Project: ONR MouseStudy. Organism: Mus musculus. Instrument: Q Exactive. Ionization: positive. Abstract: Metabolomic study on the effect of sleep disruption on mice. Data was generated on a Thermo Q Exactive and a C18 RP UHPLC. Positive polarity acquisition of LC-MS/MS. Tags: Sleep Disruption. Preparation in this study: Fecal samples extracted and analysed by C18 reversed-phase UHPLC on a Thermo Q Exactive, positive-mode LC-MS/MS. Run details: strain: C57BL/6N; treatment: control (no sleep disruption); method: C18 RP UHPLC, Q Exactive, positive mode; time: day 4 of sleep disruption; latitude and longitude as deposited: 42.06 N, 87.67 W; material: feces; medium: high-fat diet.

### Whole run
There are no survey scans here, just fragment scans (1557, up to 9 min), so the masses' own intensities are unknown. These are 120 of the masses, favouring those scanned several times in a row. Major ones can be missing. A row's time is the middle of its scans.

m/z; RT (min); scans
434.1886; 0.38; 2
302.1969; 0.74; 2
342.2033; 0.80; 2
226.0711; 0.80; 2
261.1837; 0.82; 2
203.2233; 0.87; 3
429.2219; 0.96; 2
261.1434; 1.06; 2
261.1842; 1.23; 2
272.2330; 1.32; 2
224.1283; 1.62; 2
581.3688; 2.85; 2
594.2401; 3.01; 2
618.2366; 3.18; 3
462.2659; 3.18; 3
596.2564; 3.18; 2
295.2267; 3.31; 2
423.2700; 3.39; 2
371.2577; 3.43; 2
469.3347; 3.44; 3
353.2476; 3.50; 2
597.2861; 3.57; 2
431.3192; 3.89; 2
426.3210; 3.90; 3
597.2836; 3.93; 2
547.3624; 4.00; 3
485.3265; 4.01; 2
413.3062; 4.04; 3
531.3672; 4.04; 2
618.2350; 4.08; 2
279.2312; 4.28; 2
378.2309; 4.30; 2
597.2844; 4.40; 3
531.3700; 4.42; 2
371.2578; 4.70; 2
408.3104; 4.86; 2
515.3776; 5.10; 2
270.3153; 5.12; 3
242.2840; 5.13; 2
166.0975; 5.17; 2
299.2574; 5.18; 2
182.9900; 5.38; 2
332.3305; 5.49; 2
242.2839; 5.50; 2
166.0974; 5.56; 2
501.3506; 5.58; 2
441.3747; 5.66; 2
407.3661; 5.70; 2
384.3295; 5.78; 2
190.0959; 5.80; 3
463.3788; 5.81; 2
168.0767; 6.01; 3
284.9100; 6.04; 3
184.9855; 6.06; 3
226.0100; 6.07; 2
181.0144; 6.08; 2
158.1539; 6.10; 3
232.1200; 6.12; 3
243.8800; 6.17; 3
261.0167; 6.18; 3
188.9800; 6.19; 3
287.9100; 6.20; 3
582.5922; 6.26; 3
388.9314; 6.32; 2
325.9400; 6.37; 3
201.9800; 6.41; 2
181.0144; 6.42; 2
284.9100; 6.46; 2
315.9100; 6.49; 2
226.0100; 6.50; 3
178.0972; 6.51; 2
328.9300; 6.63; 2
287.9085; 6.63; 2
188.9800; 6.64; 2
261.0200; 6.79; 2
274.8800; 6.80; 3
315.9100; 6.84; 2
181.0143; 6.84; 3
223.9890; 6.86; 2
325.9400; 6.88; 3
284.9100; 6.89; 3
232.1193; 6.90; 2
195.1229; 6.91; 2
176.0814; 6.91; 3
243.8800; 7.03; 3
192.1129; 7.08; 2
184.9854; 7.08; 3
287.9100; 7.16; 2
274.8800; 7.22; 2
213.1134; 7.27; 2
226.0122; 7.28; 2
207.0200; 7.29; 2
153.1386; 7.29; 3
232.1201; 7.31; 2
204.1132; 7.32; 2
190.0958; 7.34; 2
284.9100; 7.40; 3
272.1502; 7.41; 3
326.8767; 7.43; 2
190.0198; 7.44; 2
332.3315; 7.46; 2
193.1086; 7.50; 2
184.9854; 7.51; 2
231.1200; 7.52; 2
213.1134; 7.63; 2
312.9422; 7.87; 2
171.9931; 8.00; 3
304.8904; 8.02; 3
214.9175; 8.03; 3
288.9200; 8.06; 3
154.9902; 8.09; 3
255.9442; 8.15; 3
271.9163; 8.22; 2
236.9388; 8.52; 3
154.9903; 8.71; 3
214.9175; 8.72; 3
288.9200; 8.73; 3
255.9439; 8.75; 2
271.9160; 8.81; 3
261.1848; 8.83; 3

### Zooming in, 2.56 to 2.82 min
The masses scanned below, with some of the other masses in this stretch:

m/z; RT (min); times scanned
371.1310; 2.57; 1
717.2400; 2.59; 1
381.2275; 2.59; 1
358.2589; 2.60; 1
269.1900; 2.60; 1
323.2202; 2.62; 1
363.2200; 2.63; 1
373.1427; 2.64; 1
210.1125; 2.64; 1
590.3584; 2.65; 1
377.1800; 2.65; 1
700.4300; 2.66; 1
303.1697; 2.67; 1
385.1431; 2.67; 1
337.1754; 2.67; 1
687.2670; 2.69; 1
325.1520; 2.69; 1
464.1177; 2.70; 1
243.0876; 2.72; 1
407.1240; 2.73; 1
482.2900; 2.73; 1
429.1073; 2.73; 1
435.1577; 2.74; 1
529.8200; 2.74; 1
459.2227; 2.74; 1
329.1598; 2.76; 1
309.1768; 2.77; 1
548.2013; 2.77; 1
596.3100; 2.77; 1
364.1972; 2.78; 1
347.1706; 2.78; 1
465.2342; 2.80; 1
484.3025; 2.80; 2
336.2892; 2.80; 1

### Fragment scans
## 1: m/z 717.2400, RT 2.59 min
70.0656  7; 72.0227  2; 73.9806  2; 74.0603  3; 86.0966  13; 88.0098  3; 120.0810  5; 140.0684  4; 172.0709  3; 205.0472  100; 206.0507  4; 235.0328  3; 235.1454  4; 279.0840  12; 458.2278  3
Fragments with one fitting formula: 86.0966 C5H12N+, 70.0656 C4H8N+. No confident formula. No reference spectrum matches.

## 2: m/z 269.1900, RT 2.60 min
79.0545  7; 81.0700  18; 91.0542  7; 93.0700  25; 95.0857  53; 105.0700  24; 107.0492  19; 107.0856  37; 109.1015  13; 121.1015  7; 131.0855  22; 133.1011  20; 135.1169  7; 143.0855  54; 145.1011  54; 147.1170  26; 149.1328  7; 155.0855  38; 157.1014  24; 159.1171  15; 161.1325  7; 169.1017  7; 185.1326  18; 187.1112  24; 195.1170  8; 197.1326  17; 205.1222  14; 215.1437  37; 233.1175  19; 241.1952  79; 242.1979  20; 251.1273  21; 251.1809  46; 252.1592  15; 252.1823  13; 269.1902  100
Composition C19H25O+; not identified further. (p = 0.93).
Annotated peaks: 79.0545 = C6H7+; 81.0700 = C6H9+; 91.0542 = C7H7+; 93.0700 = C7H9+; 95.0857 = C7H11+; 105.0700 = C8H9+; 107.0492 = C7H7O+; 107.0856 = C8H11+; 109.1015 = C8H13+; 121.1015 = C9H13+; 131.0855 = C10H11+; 133.1011 = C10H13+; 135.1169 = C10H15+; 143.0855 = C11H11+; 145.1011 = C11H13+; 147.1170 = C11H15+; 149.1328 = C11H17+; 155.0855 = C12H11+; 157.1014 = C12H13+; 159.1171 = C12H15+; 161.1325 = C12H17+; 169.1017 = C13H13+; 185.1326 = C14H17+ (loss of C5H8O); 187.1112 = C13H15O+ (loss of C6H10); 195.1170 = C15H15+ (loss of C4H10O); 197.1326 = C15H17+ (loss of C4H8O); 215.1437 = C15H19O+ (loss of C4H6); 241.1952 = C18H25+ (loss of CO); 251.1809 = C19H23+ (loss of H2O); 269.1902 = C19H25O+ (precursor)

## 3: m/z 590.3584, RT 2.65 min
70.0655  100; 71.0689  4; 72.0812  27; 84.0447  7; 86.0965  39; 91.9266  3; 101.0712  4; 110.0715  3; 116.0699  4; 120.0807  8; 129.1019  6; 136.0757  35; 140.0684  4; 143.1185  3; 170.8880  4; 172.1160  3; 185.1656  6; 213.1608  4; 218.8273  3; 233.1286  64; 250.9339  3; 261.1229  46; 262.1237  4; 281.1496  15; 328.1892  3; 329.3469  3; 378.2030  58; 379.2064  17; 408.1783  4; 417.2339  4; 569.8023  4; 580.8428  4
C30H48N5O7+; most likely C30H47N5O7 as [M+H]+. No structure assigned. (p = 0.98). Class: Polypeptides.
Annotated peaks: 70.0655 = C4H8N+; 72.0812 = C4H10N+; 84.0447 = C4H6NO+; 86.0965 = C5H12N+; 120.0807 = C8H10N+; 129.1019 = C6H13N2O+; 136.0757 = C8H10NO+; 185.1656 = C10H21N2O+; 233.1286 = C13H17N2O2+; 261.1229 = C14H17N2O3+; 281.1496 = C14H21N2O4+; 378.2030 = C19H28N3O5+; 417.2339 = C18H33N4O7+
Chance of each structure for C30H47N5O7 [M+H]+: 9% CC(C)CC(N)C(=O)NC(C(=O)N1CCCC1C(=O)NC(Cc1ccc(O)cc1)C(=O)NC(C(=O)O)C(C)C)C(C)C (in silico); 6% CCC(C)C(NC(=O)C(N)C(C)C)C(=O)N1CCCC1C(=O)NC(Cc1ccc(O)cc1)C(=O)NC(C(=O)O)C(C)C (in silico); 85% something else

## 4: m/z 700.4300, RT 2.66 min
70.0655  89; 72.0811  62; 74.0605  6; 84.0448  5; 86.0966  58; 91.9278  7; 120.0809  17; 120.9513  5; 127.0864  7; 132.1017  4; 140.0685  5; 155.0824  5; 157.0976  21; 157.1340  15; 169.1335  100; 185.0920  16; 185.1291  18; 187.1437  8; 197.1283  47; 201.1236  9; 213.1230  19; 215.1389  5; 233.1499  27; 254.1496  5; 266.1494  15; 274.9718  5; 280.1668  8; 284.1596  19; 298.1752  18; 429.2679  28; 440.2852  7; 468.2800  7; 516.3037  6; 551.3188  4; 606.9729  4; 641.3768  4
C32H58N7O10+; most likely C32H57N7O10 as [M+H]+. No structure assigned. (p = 0.98).
Annotated peaks: 70.0655 = C4H8N+; 72.0811 = C4H10N+; 74.0605 = C3H8NO+; 84.0448 = C4H6NO+; 86.0966 = C5H12N+; 120.0809 = C8H10N+; 127.0864 = C6H11N2O+; 132.1017 = C6H14NO2+; 155.0824 = C7H11N2O2+; 157.0976 = C7H13N2O2+; 157.1340 = C8H17N2O+; 169.1335 = C9H17N2O+; 185.0920 = C8H13N2O3+; 185.1291 = C9H17N2O2+; 187.1437 = C9H19N2O2+; 197.1283 = C10H17N2O2+; 201.1236 = C9H17N2O3+; 213.1230 = C10H17N2O3+; 215.1389 = C10H19N2O3+; 254.1496 = C12H20N3O3+; 266.1494 = C13H20N3O3+; 280.1668 = C14H22N3O3+; 516.3037 = C23H42N5O8+; 641.3768 = C31H53N4O10+ (loss of CH5N3)

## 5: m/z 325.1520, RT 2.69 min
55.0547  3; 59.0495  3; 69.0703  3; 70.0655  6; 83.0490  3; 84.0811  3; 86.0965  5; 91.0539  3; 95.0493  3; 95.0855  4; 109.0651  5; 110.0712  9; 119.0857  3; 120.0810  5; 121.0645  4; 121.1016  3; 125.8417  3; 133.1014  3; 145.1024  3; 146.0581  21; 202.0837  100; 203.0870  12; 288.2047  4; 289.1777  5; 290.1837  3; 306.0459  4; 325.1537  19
Ion formula probably C17H22N2NaO3+. This scan alone may not settle the call. (p = 0.73).
Annotated peaks: 70.0655 = C4H8N+; 86.0965 = C5H12N+; 95.0855 = C7H11+; 109.0651 = C7H9O+; 120.0810 = C8H10N+; 146.0581 = C7H9NNaO+; 202.0837 = C10H13NNaO2+; 325.1537 = C17H22N2NaO3+ (precursor)

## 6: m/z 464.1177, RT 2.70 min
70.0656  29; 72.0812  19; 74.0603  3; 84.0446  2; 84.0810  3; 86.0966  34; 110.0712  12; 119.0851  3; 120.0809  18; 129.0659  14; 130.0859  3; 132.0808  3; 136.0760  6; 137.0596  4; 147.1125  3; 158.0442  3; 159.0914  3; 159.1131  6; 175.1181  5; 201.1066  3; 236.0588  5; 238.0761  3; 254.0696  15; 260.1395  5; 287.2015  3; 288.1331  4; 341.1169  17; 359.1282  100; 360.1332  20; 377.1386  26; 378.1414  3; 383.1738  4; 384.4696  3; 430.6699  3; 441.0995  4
Fragments with one fitting formula: 120.0809 C8H10N+, 86.0966 C5H12N+, 72.0812 C4H10N+, 70.0656 C4H8N+. No confident formula. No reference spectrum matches.

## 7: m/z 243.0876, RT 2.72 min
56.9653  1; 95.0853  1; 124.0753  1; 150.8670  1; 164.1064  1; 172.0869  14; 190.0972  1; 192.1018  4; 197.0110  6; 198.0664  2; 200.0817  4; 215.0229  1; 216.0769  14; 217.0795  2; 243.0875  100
Likely lumichrome, Cc1cc2nc3[nH]c(=O)[nH]c(=O)c3nc2cc1C (C12H10N4O2, [M+H]+). (p = 0.90). Class: Pteridines and derivatives.
Annotated peaks: 172.0869 = C10H10N3+ (loss of C2HNO2); 198.0664 = C11H8N3O+ (loss of CH3NO); 200.0817 = C11H10N3O+ (loss of HNCO); 216.0769 = C11H10N3O2+ (loss of HCN); 243.0875 = C12H11N4O2+ (precursor)
Chance of each structure for C12H10N4O2 [M+H]+: 90% lumichrome, Cc1cc2nc3[nH]c(=O)[nH]c(=O)c3nc2cc1C; 10% something else

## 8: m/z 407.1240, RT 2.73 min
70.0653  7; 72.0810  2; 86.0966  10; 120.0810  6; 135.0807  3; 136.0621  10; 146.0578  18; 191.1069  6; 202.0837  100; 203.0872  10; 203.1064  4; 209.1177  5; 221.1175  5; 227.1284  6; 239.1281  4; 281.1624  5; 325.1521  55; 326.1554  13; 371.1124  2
Fragments with one fitting formula: 120.0810 C8H10N+, 86.0966 C5H12N+, 70.0653 C4H8N+. No confident formula. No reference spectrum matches.

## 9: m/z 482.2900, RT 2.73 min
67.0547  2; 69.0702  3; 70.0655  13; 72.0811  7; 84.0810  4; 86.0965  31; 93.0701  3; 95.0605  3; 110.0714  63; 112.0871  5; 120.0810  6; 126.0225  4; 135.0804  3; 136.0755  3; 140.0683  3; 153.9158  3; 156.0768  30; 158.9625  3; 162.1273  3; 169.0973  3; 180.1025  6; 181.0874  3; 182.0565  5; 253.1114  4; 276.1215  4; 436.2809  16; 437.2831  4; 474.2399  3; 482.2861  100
Fragments with one fitting formula: 120.0810 C8H10N+, 93.0701 C7H9+, 86.0965 C5H12N+, 84.0810 C5H10N+, 72.0811 C4H10N+, 70.0655 C4H8N+. Ranked ion formulas (unconfirmed): C24H40N3O7+, score 0.12. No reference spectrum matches.

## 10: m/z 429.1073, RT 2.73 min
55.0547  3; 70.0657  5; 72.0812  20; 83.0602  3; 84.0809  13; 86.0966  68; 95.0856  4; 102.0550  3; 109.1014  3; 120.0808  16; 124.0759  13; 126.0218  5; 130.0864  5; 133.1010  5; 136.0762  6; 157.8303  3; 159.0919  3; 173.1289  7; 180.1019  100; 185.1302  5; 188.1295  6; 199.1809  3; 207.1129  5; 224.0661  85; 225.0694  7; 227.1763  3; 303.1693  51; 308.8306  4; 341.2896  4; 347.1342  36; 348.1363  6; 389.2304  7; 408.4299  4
Fragments with one fitting formula: 120.0808 C8H10N+, 86.0966 C5H12N+, 84.0809 C5H10N+, 72.0812 C4H10N+, 70.0657 C4H8N+. No confident formula. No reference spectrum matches.

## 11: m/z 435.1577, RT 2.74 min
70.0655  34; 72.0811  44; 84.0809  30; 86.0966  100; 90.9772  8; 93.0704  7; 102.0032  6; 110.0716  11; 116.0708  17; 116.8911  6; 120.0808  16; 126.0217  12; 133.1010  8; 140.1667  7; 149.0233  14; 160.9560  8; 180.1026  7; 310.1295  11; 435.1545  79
C19H28N2NaO6S+; most likely C19H28N2O6S as [M+Na]+. No structure assigned. This scan alone may not settle the call. (p = 0.80).
Annotated peaks: 70.0655 = C4H8N+; 72.0811 = C4H10N+; 84.0809 = C5H10N+; 86.0966 = C5H12N+; 93.0704 = C7H9+; 116.0708 = C5H10NO2+; 120.0808 = C8H10N+; 126.0217 = C2H8NO3S+; 133.1010 = C10H13+; 149.0233 = C8H5O3+; 180.1026 = C10H14NO2+; 435.1545 = C19H28N2NaO6S+ (precursor)
Chance of each structure for C19H28N2O6S [M+Na]+: 12% CC(C)(CO)C(O)C(=O)NCCC(=O)NCCSC(=O)C(O)c1ccccc1 (in silico); 3% CC(C)(CO)C(O)C(=O)NCCC(=O)NCCSC(=O)Cc1ccc(O)cc1 (in silico); 85% something else

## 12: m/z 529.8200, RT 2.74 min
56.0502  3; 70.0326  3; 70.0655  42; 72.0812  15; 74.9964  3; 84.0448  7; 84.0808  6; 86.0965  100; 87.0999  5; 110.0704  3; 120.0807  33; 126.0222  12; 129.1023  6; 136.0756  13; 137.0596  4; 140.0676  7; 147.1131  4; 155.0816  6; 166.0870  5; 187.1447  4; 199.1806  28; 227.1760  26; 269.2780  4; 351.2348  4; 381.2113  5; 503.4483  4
Fragments with one fitting formula: 120.0807 C8H10N+, 86.0965 C5H12N+, 84.0808 C5H10N+, 84.0448 C4H6NO+, 72.0812 C4H10N+, 70.0655 C4H8N+. No confident formula. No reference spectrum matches.

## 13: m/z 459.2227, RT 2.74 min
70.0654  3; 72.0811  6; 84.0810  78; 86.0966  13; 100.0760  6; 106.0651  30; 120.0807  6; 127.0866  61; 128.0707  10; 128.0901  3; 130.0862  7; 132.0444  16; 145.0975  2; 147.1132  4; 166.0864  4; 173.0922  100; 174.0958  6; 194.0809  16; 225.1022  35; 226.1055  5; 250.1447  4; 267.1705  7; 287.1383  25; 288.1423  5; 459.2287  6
Fragments with one fitting formula: 120.0807 C8H10N+, 106.0651 C7H8N+, 86.0966 C5H12N+, 84.0810 C5H10N+, 72.0811 C4H10N+. No confident formula. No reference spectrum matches.

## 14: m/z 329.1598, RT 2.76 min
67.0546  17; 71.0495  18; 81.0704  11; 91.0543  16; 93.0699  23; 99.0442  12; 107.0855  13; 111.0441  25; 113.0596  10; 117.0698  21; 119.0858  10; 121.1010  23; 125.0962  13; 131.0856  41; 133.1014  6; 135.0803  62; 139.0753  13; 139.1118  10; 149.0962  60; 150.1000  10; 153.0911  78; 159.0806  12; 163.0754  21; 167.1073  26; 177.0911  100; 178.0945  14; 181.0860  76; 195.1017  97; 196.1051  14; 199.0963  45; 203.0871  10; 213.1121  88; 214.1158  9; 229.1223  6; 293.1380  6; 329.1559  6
C16H25O7+; most likely C16H24O7 as [M+H]+. No structure assigned. (p = 0.71).
Annotated peaks: 67.0546 = C5H7+; 71.0495 = C4H7O+; 81.0704 = C6H9+; 91.0543 = C7H7+; 93.0699 = C7H9+; 99.0442 = C5H7O2+; 107.0855 = C8H11+; 111.0441 = C6H7O2+; 113.0596 = C6H9O2+; 117.0698 = C9H9+; 119.0858 = C9H11+; 121.1010 = C9H13+; 125.0962 = C8H13O+; 131.0856 = C10H11+; 133.1014 = C10H13+; 135.0803 = C9H11O+; 139.0753 = C8H11O2+; 139.1118 = C9H15O+; 149.0962 = C10H13O+; 153.0911 = C9H13O2+; 159.0806 = C11H11O+; 163.0754 = C10H11O2+; 167.1073 = C10H15O2+; 177.0911 = C11H13O2+; 181.0860 = C10H13O3+; 195.1017 = C11H15O3+; 199.0963 = C10H15O4+; 213.1121 = C11H17O4+; 229.1223 = C15H17O2+; 293.1380 = C16H21O5+ (loss of 2 H2O); 329.1559 = C16H25O7+ (precursor)

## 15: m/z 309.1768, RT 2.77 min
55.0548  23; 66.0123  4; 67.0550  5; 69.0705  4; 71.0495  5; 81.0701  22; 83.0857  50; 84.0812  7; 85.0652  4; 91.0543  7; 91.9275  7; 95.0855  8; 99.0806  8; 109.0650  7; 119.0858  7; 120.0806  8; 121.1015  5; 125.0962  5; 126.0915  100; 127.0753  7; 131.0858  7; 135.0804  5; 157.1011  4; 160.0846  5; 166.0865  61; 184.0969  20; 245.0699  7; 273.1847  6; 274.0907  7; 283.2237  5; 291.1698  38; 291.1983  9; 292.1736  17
Ion formula probably C14H26N2NaO4+. The call may need more than this one scan. (p = 0.52).
Annotated peaks: 55.0548 = C4H7+; 67.0550 = C5H7+; 71.0495 = C4H7O+; 81.0701 = C6H9+; 83.0857 = C6H11+; 84.0812 = C5H10N+; 85.0652 = C5H9O+; 91.0543 = C7H7+; 95.0855 = C7H11+; 99.0806 = C6H11O+; 109.0650 = C7H9O+; 119.0858 = C9H11+; 120.0806 = C8H10N+; 121.1015 = C9H13+; 125.0962 = C8H13O+; 126.0915 = C7H12NO+; 127.0753 = C7H11O2+; 131.0858 = C10H11+; 135.0804 = C9H11O+; 157.1011 = C12H13+; 166.0865 = C9H12NO2+; 184.0969 = C9H14NO3+; 291.1698 = C14H24N2NaO3+ (loss of H2O)

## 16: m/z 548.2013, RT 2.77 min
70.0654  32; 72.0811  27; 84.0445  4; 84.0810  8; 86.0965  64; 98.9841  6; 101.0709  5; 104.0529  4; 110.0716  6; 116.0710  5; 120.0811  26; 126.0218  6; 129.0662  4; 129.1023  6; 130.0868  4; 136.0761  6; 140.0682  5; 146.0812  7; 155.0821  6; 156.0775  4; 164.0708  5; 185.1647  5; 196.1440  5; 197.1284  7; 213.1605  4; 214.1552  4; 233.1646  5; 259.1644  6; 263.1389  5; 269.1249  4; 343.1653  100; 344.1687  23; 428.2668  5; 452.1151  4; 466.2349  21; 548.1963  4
C29H30N3O8+; most likely C29H29N3O8 as [M+H]+. No structure assigned. (p = 0.90). Class: Carboxylic acids and derivatives. This scan alone may not settle the call.
Annotated peaks: 70.0654 = C4H8N+; 72.0811 = C4H10N+; 84.0445 = C4H6NO+; 84.0810 = C5H10N+; 86.0965 = C5H12N+; 101.0709 = C4H9N2O+; 110.0716 = C5H8N3+; 116.0710 = C5H10NO2+; 120.0811 = C8H10N+; 129.1023 = C6H13N2O+; 130.0868 = C6H12NO2+; 136.0761 = C8H10NO+; 146.0812 = C6H12NO3+; 155.0821 = C7H11N2O2+; 164.0708 = C9H10NO2+; 196.1440 = C10H18N3O+; 197.1284 = C10H17N2O2+; 213.1605 = C11H21N2O2+; 214.1552 = C10H20N3O2+; 233.1646 = C14H21N2O+; 263.1389 = C14H19N2O3+; 343.1653 = C19H23N2O4+; 452.1151 = C27H18NO6+
Chance of each structure for C29H29N3O8 [M+H]+: 30% CC(=O)NC1Cc2cccc(c2)Oc2cc(ccc2O)CC(C(=O)O)NC(=O)C(Cc2ccc(O)cc2)NC1=O; 16% CC(=O)NC1Cc2ccc(cc2)Oc2cc(ccc2O)CC(C(=O)O)N=C(O)C(Cc2ccc(O)cc2)N=C1O; 54% something else

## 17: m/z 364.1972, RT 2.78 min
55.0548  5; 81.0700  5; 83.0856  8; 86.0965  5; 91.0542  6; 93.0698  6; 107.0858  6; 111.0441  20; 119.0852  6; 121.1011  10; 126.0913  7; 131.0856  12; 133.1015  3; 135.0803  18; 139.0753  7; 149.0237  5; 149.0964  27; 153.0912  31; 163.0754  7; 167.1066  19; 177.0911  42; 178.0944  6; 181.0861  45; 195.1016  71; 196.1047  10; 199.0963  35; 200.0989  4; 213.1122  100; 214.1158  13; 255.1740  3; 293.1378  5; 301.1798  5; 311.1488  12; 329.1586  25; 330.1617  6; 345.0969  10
C16H30NO8+; most likely C16H26O8 as [M+NH4]+. No structure assigned. (p = 0.86).
Annotated peaks: 55.0548 = C4H7+; 81.0700 = C6H9+; 83.0856 = C6H11+; 91.0542 = C7H7+; 93.0698 = C7H9+; 107.0858 = C8H11+; 111.0441 = C6H7O2+; 119.0852 = C9H11+; 121.1011 = C9H13+; 131.0856 = C10H11+; 135.0803 = C9H11O+; 139.0753 = C8H11O2+; 149.0237 = C8H5O3+; 149.0964 = C10H13O+; 153.0912 = C9H13O2+; 163.0754 = C10H11O2+; 167.1066 = C10H15O2+; 177.0911 = C11H13O2+; 181.0861 = C10H13O3+; 195.1016 = C11H15O3+; 199.0963 = C10H15O4+; 213.1122 = C11H17O4+; 293.1378 = C16H21O5+; 311.1488 = C16H23O6+ (loss of 2 H2O + NH3); 329.1586 = C16H25O7+ (loss of H2O + NH3)

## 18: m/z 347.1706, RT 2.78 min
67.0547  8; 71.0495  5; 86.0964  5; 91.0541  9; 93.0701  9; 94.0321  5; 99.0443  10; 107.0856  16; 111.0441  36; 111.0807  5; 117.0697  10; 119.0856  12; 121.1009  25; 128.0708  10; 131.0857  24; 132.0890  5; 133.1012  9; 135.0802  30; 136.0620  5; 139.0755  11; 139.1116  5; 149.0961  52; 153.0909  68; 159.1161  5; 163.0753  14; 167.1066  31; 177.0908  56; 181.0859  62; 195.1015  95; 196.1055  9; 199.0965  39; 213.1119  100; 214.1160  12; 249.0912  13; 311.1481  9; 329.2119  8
Comes out with scan 17, and the two masses fit one molecule, C16H26O8, as [M+NH4]+ there and [M+H]+ here. That would make the ion C16H27O8+.
Annotated peaks: 67.0547 = C5H7+; 71.0495 = C4H7O+; 91.0541 = C7H7+; 93.0701 = C7H9+; 99.0443 = C5H7O2+; 107.0856 = C8H11+; 111.0441 = C6H7O2+; 111.0807 = C7H11O+; 117.0697 = C9H9+; 119.0856 = C9H11+; 121.1009 = C9H13+; 131.0857 = C10H11+; 133.1012 = C10H13+; 135.0802 = C9H11O+; 139.0755 = C8H11O2+; 139.1116 = C9H15O+; 149.0961 = C10H13O+; 153.0909 = C9H13O2+; 159.1161 = C12H15+; 163.0753 = C10H11O2+; 167.1066 = C10H15O2+; 177.0908 = C11H13O2+; 181.0859 = C10H13O3+; 195.1015 = C11H15O3+; 199.0965 = C10H15O4+; 213.1119 = C11H17O4+; 311.1481 = C16H23O6+ (loss of 2 H2O)

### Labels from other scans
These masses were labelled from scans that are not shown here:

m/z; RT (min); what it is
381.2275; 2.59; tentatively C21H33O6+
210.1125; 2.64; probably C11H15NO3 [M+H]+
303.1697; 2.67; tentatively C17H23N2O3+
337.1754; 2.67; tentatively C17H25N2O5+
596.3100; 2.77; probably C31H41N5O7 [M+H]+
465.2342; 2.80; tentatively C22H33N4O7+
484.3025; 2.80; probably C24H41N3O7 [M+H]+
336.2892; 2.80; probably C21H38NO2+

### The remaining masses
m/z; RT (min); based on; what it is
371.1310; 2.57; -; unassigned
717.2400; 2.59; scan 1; unassigned
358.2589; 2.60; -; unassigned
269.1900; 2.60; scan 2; C19H25O+
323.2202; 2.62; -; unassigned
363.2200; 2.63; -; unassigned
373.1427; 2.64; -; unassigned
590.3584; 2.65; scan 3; probably C30H47N5O7 [M+H]+
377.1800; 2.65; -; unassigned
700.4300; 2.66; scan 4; probably C32H57N7O10 [M+H]+
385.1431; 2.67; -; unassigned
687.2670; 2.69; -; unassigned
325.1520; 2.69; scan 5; tentatively C17H22N2NaO3+
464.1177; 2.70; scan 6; unassigned
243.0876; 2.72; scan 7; likely lumichrome, C12H10N4O2 [M+H]+
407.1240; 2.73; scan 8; unassigned
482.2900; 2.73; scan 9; unassigned
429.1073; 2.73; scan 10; unassigned
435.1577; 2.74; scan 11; probably C19H28N2O6S [M+Na]+
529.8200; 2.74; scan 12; unassigned
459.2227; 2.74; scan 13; unassigned
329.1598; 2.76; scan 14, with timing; probably [M+H-H2O]+ of the molecule that gives 364.1972 (C16H26O8)
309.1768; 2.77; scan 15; tentatively C14H26N2NaO4+
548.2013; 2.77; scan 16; probably C29H29N3O8 [M+H]+
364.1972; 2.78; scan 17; probably C16H26O8 [M+NH4]+
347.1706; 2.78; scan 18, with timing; probably [M+H]+ of the molecule that gives 364.1972 (C16H26O8)

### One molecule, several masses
- At 2.78 min, 3 masses probably come from one molecule, C16H26O8: 364.1972 [M+NH4]+, 347.1706 [M+H]+ and 329.1598 [M+H-H2O]+.